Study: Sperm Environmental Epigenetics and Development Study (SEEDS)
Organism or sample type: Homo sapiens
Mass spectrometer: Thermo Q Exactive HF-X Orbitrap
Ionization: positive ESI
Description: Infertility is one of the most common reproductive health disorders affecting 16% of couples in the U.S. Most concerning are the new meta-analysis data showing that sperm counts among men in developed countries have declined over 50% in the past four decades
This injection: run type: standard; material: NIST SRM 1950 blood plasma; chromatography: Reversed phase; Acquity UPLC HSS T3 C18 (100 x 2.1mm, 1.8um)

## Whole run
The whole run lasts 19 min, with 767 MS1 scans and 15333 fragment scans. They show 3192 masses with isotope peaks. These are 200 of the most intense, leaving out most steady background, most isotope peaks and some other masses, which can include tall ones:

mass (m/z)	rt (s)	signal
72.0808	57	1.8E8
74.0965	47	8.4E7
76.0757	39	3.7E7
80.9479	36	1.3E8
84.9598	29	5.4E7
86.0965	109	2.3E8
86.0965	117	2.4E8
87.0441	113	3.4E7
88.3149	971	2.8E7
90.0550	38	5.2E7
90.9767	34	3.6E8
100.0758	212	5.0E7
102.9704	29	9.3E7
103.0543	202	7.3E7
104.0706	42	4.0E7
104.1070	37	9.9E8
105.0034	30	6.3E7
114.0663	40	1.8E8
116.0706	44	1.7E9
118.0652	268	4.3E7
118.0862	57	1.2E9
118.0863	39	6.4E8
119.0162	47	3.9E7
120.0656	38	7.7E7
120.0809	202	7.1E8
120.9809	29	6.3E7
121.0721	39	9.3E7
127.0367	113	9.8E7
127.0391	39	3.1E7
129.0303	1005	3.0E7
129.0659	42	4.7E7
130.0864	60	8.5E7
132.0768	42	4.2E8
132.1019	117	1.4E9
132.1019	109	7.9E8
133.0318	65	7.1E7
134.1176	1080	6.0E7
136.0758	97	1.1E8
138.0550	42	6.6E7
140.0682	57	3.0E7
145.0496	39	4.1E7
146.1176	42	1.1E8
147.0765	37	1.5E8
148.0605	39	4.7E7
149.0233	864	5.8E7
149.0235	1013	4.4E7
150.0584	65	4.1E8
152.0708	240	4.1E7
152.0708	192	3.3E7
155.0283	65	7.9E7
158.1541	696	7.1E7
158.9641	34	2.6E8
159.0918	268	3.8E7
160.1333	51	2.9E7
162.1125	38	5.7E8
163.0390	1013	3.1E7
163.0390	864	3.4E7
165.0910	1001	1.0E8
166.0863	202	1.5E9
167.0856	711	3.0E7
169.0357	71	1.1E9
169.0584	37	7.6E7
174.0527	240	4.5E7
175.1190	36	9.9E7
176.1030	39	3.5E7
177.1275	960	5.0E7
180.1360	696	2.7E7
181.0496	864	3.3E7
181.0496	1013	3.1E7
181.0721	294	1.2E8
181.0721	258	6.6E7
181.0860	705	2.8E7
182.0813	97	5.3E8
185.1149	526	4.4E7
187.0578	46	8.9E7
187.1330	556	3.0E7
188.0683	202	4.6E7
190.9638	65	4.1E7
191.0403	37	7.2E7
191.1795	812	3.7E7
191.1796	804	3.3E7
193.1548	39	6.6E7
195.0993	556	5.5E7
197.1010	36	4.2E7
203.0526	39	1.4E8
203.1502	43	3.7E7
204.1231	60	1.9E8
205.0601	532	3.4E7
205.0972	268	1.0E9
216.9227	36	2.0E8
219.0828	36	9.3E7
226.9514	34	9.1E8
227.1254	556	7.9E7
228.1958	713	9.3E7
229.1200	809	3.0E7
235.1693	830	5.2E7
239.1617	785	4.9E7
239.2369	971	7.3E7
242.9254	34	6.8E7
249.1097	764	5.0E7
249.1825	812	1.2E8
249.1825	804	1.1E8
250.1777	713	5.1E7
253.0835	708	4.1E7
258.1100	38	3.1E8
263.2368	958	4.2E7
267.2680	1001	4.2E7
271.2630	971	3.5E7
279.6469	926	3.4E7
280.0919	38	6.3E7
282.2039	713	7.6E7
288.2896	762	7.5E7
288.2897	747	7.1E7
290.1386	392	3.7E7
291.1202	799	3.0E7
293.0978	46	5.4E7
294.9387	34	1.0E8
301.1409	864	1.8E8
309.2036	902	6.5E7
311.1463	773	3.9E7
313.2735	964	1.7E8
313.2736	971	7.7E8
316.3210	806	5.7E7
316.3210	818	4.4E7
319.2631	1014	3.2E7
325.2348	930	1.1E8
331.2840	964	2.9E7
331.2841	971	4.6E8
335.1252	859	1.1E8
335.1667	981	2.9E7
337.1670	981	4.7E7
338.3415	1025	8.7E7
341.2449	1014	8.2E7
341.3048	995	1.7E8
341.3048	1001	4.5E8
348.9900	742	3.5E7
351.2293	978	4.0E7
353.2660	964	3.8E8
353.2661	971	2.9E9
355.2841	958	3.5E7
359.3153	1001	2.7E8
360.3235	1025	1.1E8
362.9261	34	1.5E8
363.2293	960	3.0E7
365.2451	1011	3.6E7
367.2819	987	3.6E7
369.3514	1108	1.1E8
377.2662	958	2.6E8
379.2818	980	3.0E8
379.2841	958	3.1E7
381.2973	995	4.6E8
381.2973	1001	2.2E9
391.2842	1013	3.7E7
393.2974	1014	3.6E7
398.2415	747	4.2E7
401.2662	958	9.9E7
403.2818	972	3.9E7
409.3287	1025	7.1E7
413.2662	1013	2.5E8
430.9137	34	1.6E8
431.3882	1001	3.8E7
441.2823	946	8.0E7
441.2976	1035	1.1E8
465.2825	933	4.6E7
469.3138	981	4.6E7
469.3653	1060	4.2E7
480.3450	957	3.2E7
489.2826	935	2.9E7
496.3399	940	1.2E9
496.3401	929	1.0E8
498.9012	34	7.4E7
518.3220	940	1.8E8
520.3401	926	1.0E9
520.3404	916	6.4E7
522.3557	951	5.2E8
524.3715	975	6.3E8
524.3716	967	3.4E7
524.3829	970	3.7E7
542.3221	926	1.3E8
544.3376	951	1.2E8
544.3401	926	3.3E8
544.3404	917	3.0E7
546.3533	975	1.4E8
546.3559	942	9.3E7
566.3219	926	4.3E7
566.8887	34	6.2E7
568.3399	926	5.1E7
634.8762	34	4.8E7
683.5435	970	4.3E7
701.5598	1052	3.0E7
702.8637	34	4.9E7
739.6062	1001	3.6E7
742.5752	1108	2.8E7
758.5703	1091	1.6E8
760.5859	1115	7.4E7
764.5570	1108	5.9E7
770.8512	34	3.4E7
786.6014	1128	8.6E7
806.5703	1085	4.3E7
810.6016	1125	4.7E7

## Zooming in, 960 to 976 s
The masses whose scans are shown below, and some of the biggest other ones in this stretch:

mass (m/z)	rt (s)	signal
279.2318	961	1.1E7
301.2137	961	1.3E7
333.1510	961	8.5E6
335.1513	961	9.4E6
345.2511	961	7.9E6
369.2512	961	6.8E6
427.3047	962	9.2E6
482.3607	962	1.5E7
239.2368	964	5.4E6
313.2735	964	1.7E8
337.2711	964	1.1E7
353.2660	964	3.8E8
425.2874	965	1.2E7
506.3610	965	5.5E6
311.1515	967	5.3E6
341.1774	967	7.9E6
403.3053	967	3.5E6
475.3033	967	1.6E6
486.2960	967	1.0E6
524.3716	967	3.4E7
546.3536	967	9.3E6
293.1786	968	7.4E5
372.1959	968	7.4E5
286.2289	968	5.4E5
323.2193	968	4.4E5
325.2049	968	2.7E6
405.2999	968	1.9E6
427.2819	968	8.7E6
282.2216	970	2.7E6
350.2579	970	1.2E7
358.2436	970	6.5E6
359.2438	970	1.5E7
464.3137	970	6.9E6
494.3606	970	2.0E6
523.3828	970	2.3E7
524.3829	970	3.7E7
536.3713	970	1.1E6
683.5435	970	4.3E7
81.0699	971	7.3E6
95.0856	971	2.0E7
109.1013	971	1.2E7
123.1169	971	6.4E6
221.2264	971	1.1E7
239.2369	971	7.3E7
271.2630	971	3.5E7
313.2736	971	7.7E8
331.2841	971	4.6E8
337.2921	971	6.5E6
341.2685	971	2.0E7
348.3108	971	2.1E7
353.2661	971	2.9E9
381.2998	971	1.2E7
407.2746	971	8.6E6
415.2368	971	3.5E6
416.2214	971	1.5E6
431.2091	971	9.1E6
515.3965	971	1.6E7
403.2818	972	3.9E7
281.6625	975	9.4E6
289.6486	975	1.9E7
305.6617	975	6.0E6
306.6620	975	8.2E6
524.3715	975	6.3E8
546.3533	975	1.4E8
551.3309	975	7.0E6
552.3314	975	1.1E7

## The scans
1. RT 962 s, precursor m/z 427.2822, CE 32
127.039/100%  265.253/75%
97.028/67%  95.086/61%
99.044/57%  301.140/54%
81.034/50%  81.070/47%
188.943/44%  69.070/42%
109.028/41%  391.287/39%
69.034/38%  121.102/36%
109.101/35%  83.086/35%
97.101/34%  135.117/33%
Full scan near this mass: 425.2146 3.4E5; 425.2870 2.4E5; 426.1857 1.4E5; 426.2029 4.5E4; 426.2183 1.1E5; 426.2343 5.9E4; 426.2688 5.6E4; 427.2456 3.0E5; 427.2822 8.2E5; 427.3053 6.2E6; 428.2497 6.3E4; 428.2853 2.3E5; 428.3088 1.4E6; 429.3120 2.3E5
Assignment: Tentatively the lipid MG 22:5 (C25H40O4, [M+Na]+). Another ion of the same compound would help confirm this. (p = 0.71) The spectrum may be mixed.
Peaks:
265.253 = C18H33O+
135.117 = C10H15+
127.039 = C6H7O3+
121.102 = C9H13+
109.101 = C8H13+
109.028 = C6H5O2+
99.044 = C5H7O2+
97.101 = C7H13+
97.028 = C5H5O2+
95.086 = C7H11+
83.086 = C6H11+
81.070 = C6H9+
81.034 = C5H5O+
69.070 = C5H9+
69.034 = C4H5O+

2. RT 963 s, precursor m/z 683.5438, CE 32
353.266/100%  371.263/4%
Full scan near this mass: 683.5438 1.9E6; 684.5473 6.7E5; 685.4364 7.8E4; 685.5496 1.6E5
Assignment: Ion formula probably C38H76NaO8+. (p = 0.81).
Peaks:
353.266 = C19H38NaO4+

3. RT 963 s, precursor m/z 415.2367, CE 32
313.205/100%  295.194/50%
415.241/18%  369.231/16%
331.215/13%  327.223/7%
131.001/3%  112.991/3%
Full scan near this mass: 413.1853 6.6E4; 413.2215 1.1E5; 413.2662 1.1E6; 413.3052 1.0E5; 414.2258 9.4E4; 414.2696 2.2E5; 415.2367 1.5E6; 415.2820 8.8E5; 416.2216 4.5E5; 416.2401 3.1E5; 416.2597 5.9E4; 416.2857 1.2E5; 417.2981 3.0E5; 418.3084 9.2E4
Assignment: Mass differences fit CH2O2 to 369.231. Candidate ion formulas, none certain: C18H41O6P2+ 0.43. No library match.

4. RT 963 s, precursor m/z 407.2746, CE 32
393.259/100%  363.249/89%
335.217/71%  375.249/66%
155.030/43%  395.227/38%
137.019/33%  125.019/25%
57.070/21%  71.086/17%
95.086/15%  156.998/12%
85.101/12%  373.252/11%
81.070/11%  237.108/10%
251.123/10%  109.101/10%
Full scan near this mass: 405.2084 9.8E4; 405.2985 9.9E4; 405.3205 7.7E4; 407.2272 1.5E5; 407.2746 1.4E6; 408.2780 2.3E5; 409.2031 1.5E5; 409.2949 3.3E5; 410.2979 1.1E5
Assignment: Mass differences fit CH4O to 375.249. By mass alone: 109.101 C8H13+, 95.086 C7H11+, 85.101 C6H13+, 81.070 C6H9+, 71.086 C5H11+, 57.070 C4H9+. Candidate ion formulas, none certain: C19H39N2O7+ 0.18. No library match.

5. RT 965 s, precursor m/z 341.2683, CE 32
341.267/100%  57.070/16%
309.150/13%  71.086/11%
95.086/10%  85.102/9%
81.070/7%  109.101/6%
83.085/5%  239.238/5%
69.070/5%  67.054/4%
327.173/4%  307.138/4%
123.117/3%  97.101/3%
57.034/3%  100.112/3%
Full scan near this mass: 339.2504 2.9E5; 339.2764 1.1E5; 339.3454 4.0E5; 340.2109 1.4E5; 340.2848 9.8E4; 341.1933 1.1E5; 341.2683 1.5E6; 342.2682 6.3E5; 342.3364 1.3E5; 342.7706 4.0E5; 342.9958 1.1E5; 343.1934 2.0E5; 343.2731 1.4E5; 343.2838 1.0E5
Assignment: Ion formula probably C20H37O4+. This spectrum alone may not be enough to confirm it. (p = 0.82).
Peaks:
341.267 = C20H37O4+ (precursor)
239.238 = C16H31O+
123.117 = C9H15+
109.101 = C8H13+
97.101 = C7H13+
95.086 = C7H11+
85.102 = C6H13+
83.085 = C6H11+
81.070 = C6H9+
71.086 = C5H11+
69.070 = C5H9+
67.054 = C5H7+
57.070 = C4H9+
57.034 = C3H5O+

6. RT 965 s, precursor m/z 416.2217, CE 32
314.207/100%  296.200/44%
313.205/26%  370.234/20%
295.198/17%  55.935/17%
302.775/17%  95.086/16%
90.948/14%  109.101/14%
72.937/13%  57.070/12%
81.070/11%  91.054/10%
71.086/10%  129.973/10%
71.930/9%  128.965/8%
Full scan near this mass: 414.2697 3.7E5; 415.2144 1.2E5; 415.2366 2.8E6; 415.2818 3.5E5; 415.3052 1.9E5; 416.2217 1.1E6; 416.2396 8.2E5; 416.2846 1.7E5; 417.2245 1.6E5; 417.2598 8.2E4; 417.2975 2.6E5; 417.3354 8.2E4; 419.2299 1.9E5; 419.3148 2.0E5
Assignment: By mass alone: 109.101 C8H13+, 95.086 C7H11+, 91.054 C7H7+, 81.070 C6H9+, 71.086 C5H11+, 57.070 C4H9+. Candidate ion formulas, none certain: C19H34N3O5S+ 0.18. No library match.

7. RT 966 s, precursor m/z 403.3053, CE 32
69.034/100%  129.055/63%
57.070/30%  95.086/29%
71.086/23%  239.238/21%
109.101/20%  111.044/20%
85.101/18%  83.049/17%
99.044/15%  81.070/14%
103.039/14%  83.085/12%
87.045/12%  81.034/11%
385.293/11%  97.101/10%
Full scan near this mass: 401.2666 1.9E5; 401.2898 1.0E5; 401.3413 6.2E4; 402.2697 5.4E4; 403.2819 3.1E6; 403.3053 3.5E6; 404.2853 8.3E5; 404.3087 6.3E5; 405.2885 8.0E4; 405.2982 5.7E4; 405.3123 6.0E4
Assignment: [M+H]+ of C22H42O6; a weak lead is Span 40, CCCCCCCCCCCCCCCC(=O)OCC(O)C1OCC(O)C1O or something close to it. (p = 0.66). Likely class: Fatty Acyls.
Peaks:
239.238 = C16H31O+
129.055 = C6H9O3+
111.044 = C6H7O2+
109.101 = C8H13+
103.039 = C4H7O3+
99.044 = C5H7O2+
97.101 = C7H13+
95.086 = C7H11+
87.045 = C4H7O2+
85.101 = C6H13+
83.085 = C6H11+
83.049 = C5H7O+
81.070 = C6H9+
81.034 = C5H5O+
71.086 = C5H11+
69.034 = C4H5O+
57.070 = C4H9+

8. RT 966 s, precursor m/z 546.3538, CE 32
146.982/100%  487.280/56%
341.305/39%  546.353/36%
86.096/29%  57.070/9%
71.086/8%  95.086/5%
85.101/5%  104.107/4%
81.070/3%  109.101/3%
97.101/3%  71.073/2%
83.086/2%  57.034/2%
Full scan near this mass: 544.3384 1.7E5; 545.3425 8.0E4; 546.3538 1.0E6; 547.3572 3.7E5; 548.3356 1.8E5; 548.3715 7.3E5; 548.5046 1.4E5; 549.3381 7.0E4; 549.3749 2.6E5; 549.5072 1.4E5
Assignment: Likely formula C26H54NO7P ([M+Na]+, ion C26H54NNaO7P+). (p = 1.00). Likely class: Glycerophospholipids.
Peaks:
546.353 = C26H54NNaO7P+ (precursor)
487.280 = C23H45NaO7P+
341.305 = C21H41O3+
146.982 = C2H5NaO4P+
104.107 = C5H14NO+
95.086 = C7H11+
86.096 = C5H12N+
85.101 = C6H13+
71.086 = C5H11+
57.070 = C4H9+

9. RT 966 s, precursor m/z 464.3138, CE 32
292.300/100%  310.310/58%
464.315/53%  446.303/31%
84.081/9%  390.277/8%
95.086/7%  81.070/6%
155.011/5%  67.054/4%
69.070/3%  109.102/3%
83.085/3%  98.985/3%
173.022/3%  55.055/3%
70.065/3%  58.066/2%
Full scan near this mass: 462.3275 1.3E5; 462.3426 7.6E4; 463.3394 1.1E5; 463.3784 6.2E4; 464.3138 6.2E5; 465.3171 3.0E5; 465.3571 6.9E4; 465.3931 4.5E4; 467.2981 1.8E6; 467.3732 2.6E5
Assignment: Likely formula C23H46NO6P ([M+H]+, ion C23H47NO6P+). (p = 0.97). Likely class: Glycerophospholipids.
Peaks:
464.315 = C23H47NO6P+ (precursor)
446.303 = C23H45NO5P+
390.277 = C20H41NO4P+
310.310 = C20H40NO+
292.300 = C20H38N+
155.011 = C3H8O5P+
95.086 = C7H11+
84.081 = C5H10N+
81.070 = C6H9+
67.054 = C5H7+
Possible structures for C23H46NO6P [M+H]+ (probability):
CCCCCC=CCC=CCCCCCCCCNCCOP(=O)(O)OCC(O)CO (in silico) (0.13)
other (0.87)

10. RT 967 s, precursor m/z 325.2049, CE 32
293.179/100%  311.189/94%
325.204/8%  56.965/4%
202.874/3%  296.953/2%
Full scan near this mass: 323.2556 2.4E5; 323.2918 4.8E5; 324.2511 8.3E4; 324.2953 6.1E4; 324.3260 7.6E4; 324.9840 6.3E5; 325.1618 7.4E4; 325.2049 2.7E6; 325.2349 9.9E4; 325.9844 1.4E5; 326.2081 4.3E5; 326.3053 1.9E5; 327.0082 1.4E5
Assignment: Mass differences fit CH4O to 293.179. Candidate ion formulas, none certain: C15H33O5S+ 0.37. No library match.

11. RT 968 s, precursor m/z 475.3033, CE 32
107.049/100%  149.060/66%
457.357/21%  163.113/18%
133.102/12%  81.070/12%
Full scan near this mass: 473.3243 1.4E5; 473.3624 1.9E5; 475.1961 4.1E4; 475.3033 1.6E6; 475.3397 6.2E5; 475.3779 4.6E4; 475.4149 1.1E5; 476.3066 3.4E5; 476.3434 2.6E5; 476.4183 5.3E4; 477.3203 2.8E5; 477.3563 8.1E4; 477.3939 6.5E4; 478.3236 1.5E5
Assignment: Ion formula C26H44NaO6+; adduct and structure open. Another ion of the same compound would help confirm this. (p = 0.96).
Peaks:
149.060 = C9H9O2+
133.102 = C10H13+
107.049 = C7H7O+
81.070 = C6H9+

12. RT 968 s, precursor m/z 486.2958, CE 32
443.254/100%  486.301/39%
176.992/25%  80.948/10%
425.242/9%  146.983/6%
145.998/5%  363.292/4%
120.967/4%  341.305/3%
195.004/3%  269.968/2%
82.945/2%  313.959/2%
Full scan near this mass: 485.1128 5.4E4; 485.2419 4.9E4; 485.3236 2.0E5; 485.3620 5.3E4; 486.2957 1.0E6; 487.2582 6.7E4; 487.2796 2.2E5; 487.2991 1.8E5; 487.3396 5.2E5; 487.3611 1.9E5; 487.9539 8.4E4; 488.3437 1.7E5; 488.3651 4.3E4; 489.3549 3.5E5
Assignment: Likely the lipid LPE O-18:2 (C23H46NO6P, [M+Na]+). (p = 0.88).
Peaks:
486.301 = C23H46NNaO6P+ (precursor)
443.254 = C21H41NaO6P+
425.242 = C21H39NaO5P+
176.992 = C3H7NaO5P+
146.983 = C2H5NaO4P+
145.998 = C2H6NNaO3P+

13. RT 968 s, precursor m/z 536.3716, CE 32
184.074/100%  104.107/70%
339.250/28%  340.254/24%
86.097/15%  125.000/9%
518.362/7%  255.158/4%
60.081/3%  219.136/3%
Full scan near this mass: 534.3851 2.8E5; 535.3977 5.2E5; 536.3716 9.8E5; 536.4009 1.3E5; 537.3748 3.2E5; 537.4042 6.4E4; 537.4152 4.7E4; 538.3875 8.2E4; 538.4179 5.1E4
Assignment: [M+H]+ of LPC 19:1, C27H54NO7P (rule-based lipid annotation). Double-bond position and branching are not determined.
Peaks:
518.362 = C27H53NO6P+
184.074 = C5H15NO4P+
125.000 = C2H6O4P+
104.107 = C5H14NO+
86.097 = C5H12N+

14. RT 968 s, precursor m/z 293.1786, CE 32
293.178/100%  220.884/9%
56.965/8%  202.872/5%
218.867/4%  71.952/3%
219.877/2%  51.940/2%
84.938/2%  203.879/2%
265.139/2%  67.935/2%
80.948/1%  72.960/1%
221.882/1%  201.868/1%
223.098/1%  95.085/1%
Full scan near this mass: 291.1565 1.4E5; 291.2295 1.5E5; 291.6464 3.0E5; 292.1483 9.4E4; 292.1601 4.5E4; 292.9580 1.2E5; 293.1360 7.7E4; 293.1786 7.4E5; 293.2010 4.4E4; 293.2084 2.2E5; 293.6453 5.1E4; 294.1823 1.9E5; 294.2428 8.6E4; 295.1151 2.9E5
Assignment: By mass alone: 95.085 C7H11+. Formula: undetermined. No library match.

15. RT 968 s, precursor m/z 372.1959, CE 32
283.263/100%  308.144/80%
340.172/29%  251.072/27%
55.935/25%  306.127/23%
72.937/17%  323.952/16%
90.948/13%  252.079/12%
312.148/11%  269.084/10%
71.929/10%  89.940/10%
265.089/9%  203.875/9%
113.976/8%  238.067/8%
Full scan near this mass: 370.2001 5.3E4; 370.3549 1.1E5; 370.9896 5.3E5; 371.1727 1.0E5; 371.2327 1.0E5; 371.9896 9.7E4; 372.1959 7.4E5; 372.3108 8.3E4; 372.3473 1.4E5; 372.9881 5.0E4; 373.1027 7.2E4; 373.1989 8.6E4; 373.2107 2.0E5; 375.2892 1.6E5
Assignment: Likely iron adduct ion: FeC18H36O4+. (p = 0.68)

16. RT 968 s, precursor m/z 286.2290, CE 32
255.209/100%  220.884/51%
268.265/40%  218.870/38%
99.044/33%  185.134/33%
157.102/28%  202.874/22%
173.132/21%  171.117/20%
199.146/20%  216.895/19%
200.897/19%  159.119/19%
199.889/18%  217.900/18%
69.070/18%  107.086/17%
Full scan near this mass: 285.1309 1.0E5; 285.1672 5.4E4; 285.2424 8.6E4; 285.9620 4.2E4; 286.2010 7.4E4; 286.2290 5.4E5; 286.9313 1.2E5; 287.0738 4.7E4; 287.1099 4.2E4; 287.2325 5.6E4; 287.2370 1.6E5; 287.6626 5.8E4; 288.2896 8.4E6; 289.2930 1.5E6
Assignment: By mass alone: 173.132 C13H17+, 171.117 C13H15+, 107.086 C8H11+, 69.070 C5H9+. Formula: undetermined. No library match.

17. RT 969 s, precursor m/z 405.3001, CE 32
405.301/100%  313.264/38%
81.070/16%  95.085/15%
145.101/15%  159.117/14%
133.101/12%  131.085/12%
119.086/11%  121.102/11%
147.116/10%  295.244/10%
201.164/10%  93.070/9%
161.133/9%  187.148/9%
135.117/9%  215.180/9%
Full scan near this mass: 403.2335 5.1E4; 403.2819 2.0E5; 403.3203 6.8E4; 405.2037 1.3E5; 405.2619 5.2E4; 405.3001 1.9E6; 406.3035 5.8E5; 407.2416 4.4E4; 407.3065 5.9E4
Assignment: Ion formula C25H41O4+; adduct and structure open. (p = 1.00). Likely class: Glycerolipids.
Peaks:
405.301 = C25H41O4+ (precursor)
215.180 = C16H23+
201.164 = C15H21+
187.148 = C14H19+
161.133 = C12H17+
159.117 = C12H15+
147.116 = C11H15+
145.101 = C11H13+
135.117 = C10H15+
133.101 = C10H13+
131.085 = C10H11+
121.102 = C9H13+
119.086 = C9H11+
95.085 = C7H11+
93.070 = C7H9+
81.070 = C6H9+

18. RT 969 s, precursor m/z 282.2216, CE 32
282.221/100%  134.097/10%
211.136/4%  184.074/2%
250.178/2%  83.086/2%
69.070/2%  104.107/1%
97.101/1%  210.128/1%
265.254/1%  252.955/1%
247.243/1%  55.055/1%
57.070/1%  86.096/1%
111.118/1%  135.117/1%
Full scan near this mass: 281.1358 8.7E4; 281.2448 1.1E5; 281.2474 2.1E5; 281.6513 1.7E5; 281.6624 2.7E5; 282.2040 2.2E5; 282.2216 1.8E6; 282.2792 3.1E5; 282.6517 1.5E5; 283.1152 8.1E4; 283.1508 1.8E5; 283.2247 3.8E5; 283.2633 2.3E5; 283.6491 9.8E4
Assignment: Ion formula C20H28N+; adduct and structure open. (p = 0.96).
Peaks:
282.221 = C20H28N+ (precursor)
211.136 = C15H17N+•
210.128 = C15H16N+
135.117 = C10H15+
134.097 = C9H12N+
97.101 = C7H13+
86.096 = C5H12N+
83.086 = C6H11+
69.070 = C5H9+
57.070 = C4H9+
55.055 = C4H7+
Possible structures for C20H27N [M+H]+ (probability):
DBDPA, CC(C)(C)c1ccc(Nc2ccc(C(C)(C)C)cc2)cc1 (0.21)
N-phenyl-4-(2,4,4-trimethylpentan-2-yl)aniline, CC(C)(C)CC(C)(C)c1ccc(Nc2ccccc2)cc1 (0.03)
other (0.76)

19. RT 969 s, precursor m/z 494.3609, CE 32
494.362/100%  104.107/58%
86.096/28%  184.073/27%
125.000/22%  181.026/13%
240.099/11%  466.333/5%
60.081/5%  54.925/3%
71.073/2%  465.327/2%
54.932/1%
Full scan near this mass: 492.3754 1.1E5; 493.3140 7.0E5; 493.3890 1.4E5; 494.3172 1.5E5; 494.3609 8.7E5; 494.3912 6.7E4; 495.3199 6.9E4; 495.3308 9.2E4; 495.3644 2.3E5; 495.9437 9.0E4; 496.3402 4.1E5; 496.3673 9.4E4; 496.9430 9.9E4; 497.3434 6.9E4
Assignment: Lipid LPC O-17:1 (C25H52NO6P, [M+H]+); chains and positions are not fixed. (p = 0.97).
Peaks:
494.362 = C25H53NO6P+ (precursor)
240.099 = C8H19NO5P+
184.073 = C5H15NO4P+
181.026 = C5H10O5P+
125.000 = C2H6O4P+
104.107 = C5H14NO+
86.096 = C5H12N+
60.081 = C3H10N+

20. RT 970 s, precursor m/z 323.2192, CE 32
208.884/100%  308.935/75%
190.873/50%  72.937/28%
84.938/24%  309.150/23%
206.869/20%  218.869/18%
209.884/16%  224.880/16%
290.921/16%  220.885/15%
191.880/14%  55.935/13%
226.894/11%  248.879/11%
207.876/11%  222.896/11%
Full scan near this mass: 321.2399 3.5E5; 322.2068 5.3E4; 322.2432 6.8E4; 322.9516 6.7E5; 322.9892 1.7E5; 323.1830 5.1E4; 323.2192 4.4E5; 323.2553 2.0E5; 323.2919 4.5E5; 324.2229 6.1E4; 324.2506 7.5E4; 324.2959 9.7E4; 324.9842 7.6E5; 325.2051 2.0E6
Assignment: Formula: undetermined. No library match. The spectrum may be mixed.

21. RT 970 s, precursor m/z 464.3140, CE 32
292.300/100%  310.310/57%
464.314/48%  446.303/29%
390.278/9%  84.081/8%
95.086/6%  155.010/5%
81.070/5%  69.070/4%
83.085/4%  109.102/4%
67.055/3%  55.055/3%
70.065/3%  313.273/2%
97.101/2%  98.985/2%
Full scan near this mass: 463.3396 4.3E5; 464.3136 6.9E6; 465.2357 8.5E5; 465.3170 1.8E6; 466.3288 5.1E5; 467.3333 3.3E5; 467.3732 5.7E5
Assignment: Likely formula C23H46NO6P ([M+H]+, ion C23H47NO6P+). (p = 0.97). Likely class: Glycerophospholipids.
Peaks:
464.314 = C23H47NO6P+ (precursor)
446.303 = C23H45NO5P+
390.278 = C20H41NO4P+
310.310 = C20H40NO+
292.300 = C20H38N+
155.010 = C3H8O5P+
95.086 = C7H11+
84.081 = C5H10N+
81.070 = C6H9+
69.070 = C5H9+
Possible structures for C23H46NO6P [M+H]+ (probability):
CCCCCC=CCC=CCCCCCCCCNCCOP(=O)(O)OCC(O)CO (in silico) (0.13)
other (0.87)

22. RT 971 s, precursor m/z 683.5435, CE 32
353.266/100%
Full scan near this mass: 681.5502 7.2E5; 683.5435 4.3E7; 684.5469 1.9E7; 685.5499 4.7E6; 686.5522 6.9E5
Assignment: Ion formula probably C38H76NaO8+. A better scan would help confirm this. (p = 0.80).
Peaks:
353.266 = C19H38NaO4+

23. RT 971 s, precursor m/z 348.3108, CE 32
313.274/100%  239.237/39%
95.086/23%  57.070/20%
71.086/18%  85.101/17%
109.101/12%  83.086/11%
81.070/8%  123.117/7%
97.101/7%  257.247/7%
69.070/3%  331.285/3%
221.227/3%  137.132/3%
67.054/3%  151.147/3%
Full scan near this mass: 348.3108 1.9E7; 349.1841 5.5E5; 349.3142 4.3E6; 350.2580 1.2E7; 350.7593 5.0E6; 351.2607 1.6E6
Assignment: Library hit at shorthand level: MG 16:0 | C19H38O4 | [M+NH4]+. Branching and the place of the chain on the backbone are not determined. Compound class: monoacylglycerol.
Peaks:
331.285 = C19H39O4+
313.274 = C19H37O3+
257.247 = C16H33O2+
239.237 = C16H31O+
221.227 = C16H29+
137.132 = C10H17+
123.117 = C9H15+
109.101 = C8H13+
97.101 = C7H13+
95.086 = C7H11+
85.101 = C6H13+
83.086 = C6H11+
81.070 = C6H9+
71.086 = C5H11+

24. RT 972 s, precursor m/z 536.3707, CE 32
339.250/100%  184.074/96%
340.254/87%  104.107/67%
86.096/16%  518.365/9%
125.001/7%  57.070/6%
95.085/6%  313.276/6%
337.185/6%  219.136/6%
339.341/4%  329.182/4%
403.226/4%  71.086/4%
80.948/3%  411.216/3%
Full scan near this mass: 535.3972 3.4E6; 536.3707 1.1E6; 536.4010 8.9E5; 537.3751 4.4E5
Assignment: Lipid: LPC 19:1 (C27H54NO7P, [M+H]+).
Peaks:
184.074 = C5H15NO4P+
125.001 = C2H6O4P+
104.107 = C5H14NO+
95.085 = C7H11+
86.096 = C5H12N+
57.070 = C4H9+

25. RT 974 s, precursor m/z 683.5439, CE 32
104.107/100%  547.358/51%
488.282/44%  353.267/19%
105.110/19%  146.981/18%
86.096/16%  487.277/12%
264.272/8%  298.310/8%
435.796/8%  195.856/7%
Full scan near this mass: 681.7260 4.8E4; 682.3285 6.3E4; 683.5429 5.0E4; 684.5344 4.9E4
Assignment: Elutes with scan 23, and the two masses fit one molecule, C19H38O4, as [M+NH4]+ there and [2M+Na]+ here. From this scan alone: By mass alone: 104.107 C5H14NO+, 86.096 C5H12N+. Commonly read as 104.107 (choline), 86.096 (leucine or isoleucine immonium), though other structures fit. Formula: undetermined. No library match.

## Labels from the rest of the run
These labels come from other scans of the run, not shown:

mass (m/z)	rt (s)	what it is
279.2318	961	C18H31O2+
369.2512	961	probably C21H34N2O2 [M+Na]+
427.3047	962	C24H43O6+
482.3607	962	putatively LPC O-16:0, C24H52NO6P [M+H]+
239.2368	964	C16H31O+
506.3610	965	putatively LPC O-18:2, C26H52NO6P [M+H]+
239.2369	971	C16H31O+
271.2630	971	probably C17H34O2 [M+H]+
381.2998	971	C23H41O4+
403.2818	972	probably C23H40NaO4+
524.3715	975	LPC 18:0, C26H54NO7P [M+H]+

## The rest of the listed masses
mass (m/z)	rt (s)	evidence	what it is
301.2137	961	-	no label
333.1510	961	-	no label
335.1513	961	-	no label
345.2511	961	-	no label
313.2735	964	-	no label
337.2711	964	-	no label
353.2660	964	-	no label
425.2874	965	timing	probably [M+Na]+ of the molecule that gives 403.3053 (tentatively Span 40 or an isomer), usually a lab contaminant
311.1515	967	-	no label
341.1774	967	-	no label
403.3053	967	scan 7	tentatively Span 40 or an isomer, C22H42O6 [M+H]+, usually a lab contaminant
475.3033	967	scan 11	probably C26H44NaO6+
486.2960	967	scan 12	likely LPE O-18:2, C23H46NO6P [M+Na]+
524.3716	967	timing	probably [M+H]+ of the molecule that gives 546.3536 (C26H54NO7P)
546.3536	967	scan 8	probably C26H54NO7P [M+Na]+
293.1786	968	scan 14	no label
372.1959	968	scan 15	probably an iron adduct ion
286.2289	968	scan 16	no label
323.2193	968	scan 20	no label
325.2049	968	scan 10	no label
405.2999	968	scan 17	C25H41O4+
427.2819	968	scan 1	tentatively MG 22:5, C25H40O4 [M+Na]+ (the spectrum may be mixed)
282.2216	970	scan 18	C20H28N+
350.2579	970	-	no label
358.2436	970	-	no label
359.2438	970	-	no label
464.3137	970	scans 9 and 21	probably C23H46NO6P [M+H]+
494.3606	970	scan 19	LPC O-17:1, C25H52NO6P [M+H]+
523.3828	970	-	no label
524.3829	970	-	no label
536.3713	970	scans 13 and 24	LPC 19:1, C27H54NO7P [M+H]+
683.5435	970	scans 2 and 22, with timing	probably [2M+Na]+ of the molecule that gives 348.3108 (putatively MG 16:0)
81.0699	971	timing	probably an in-source fragment of the molecule that gives 341.2685 (tentatively C20H37O4+)
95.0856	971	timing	probably an in-source fragment of the molecule that gives 348.3108 (putatively MG 16:0)
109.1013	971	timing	probably an in-source fragment of the molecule that gives 348.3108 (putatively MG 16:0)
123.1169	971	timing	probably an in-source fragment of the molecule that gives 341.2685 (tentatively C20H37O4+)
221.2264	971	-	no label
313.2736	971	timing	probably [M+H-H2O]+ of the molecule that gives 348.3108 (putatively MG 16:0)
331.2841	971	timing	probably [M+H]+ of the molecule that gives 348.3108 (putatively MG 16:0)
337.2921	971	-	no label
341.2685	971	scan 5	tentatively C20H37O4+
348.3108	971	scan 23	putatively MG 16:0, C19H38O4 [M+NH4]+
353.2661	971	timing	probably [M+Na]+ of the molecule that gives 348.3108 (putatively MG 16:0)
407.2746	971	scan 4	no label
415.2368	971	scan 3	no label
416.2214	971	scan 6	no label
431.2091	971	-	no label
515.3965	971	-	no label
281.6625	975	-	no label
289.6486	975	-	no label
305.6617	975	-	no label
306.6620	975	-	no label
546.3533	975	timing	probably [M+Na]+ of the molecule that gives 524.3715 (LPC 18:0)
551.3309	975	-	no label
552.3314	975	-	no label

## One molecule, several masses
- At 967 s, 2 masses probably come from one molecule, tentatively Span 40 or an isomer (C22H42O6), usually a lab contaminant: 403.3053 [M+H]+ and 425.2874 [M+Na]+.
- At 967 s, 2 masses probably come from one molecule, C26H54NO7P: 546.3536 [M+Na]+ and 524.3716 [M+H]+.
- At 971 s, 7 masses probably come from one molecule, putatively MG 16:0 (C19H38O4): 348.3108 [M+NH4]+, 331.2841 [M+H]+, 353.2661 [M+Na]+, 313.2736 [M+H-H2O]+, 683.5435 [2M+Na]+, 95.0856 fragment and 109.1013 fragment.
- At 975 s, 2 masses probably come from one molecule, LPC 18:0 (C26H54NO7P): 524.3715 [M+H]+ and 546.3533 [M+Na]+.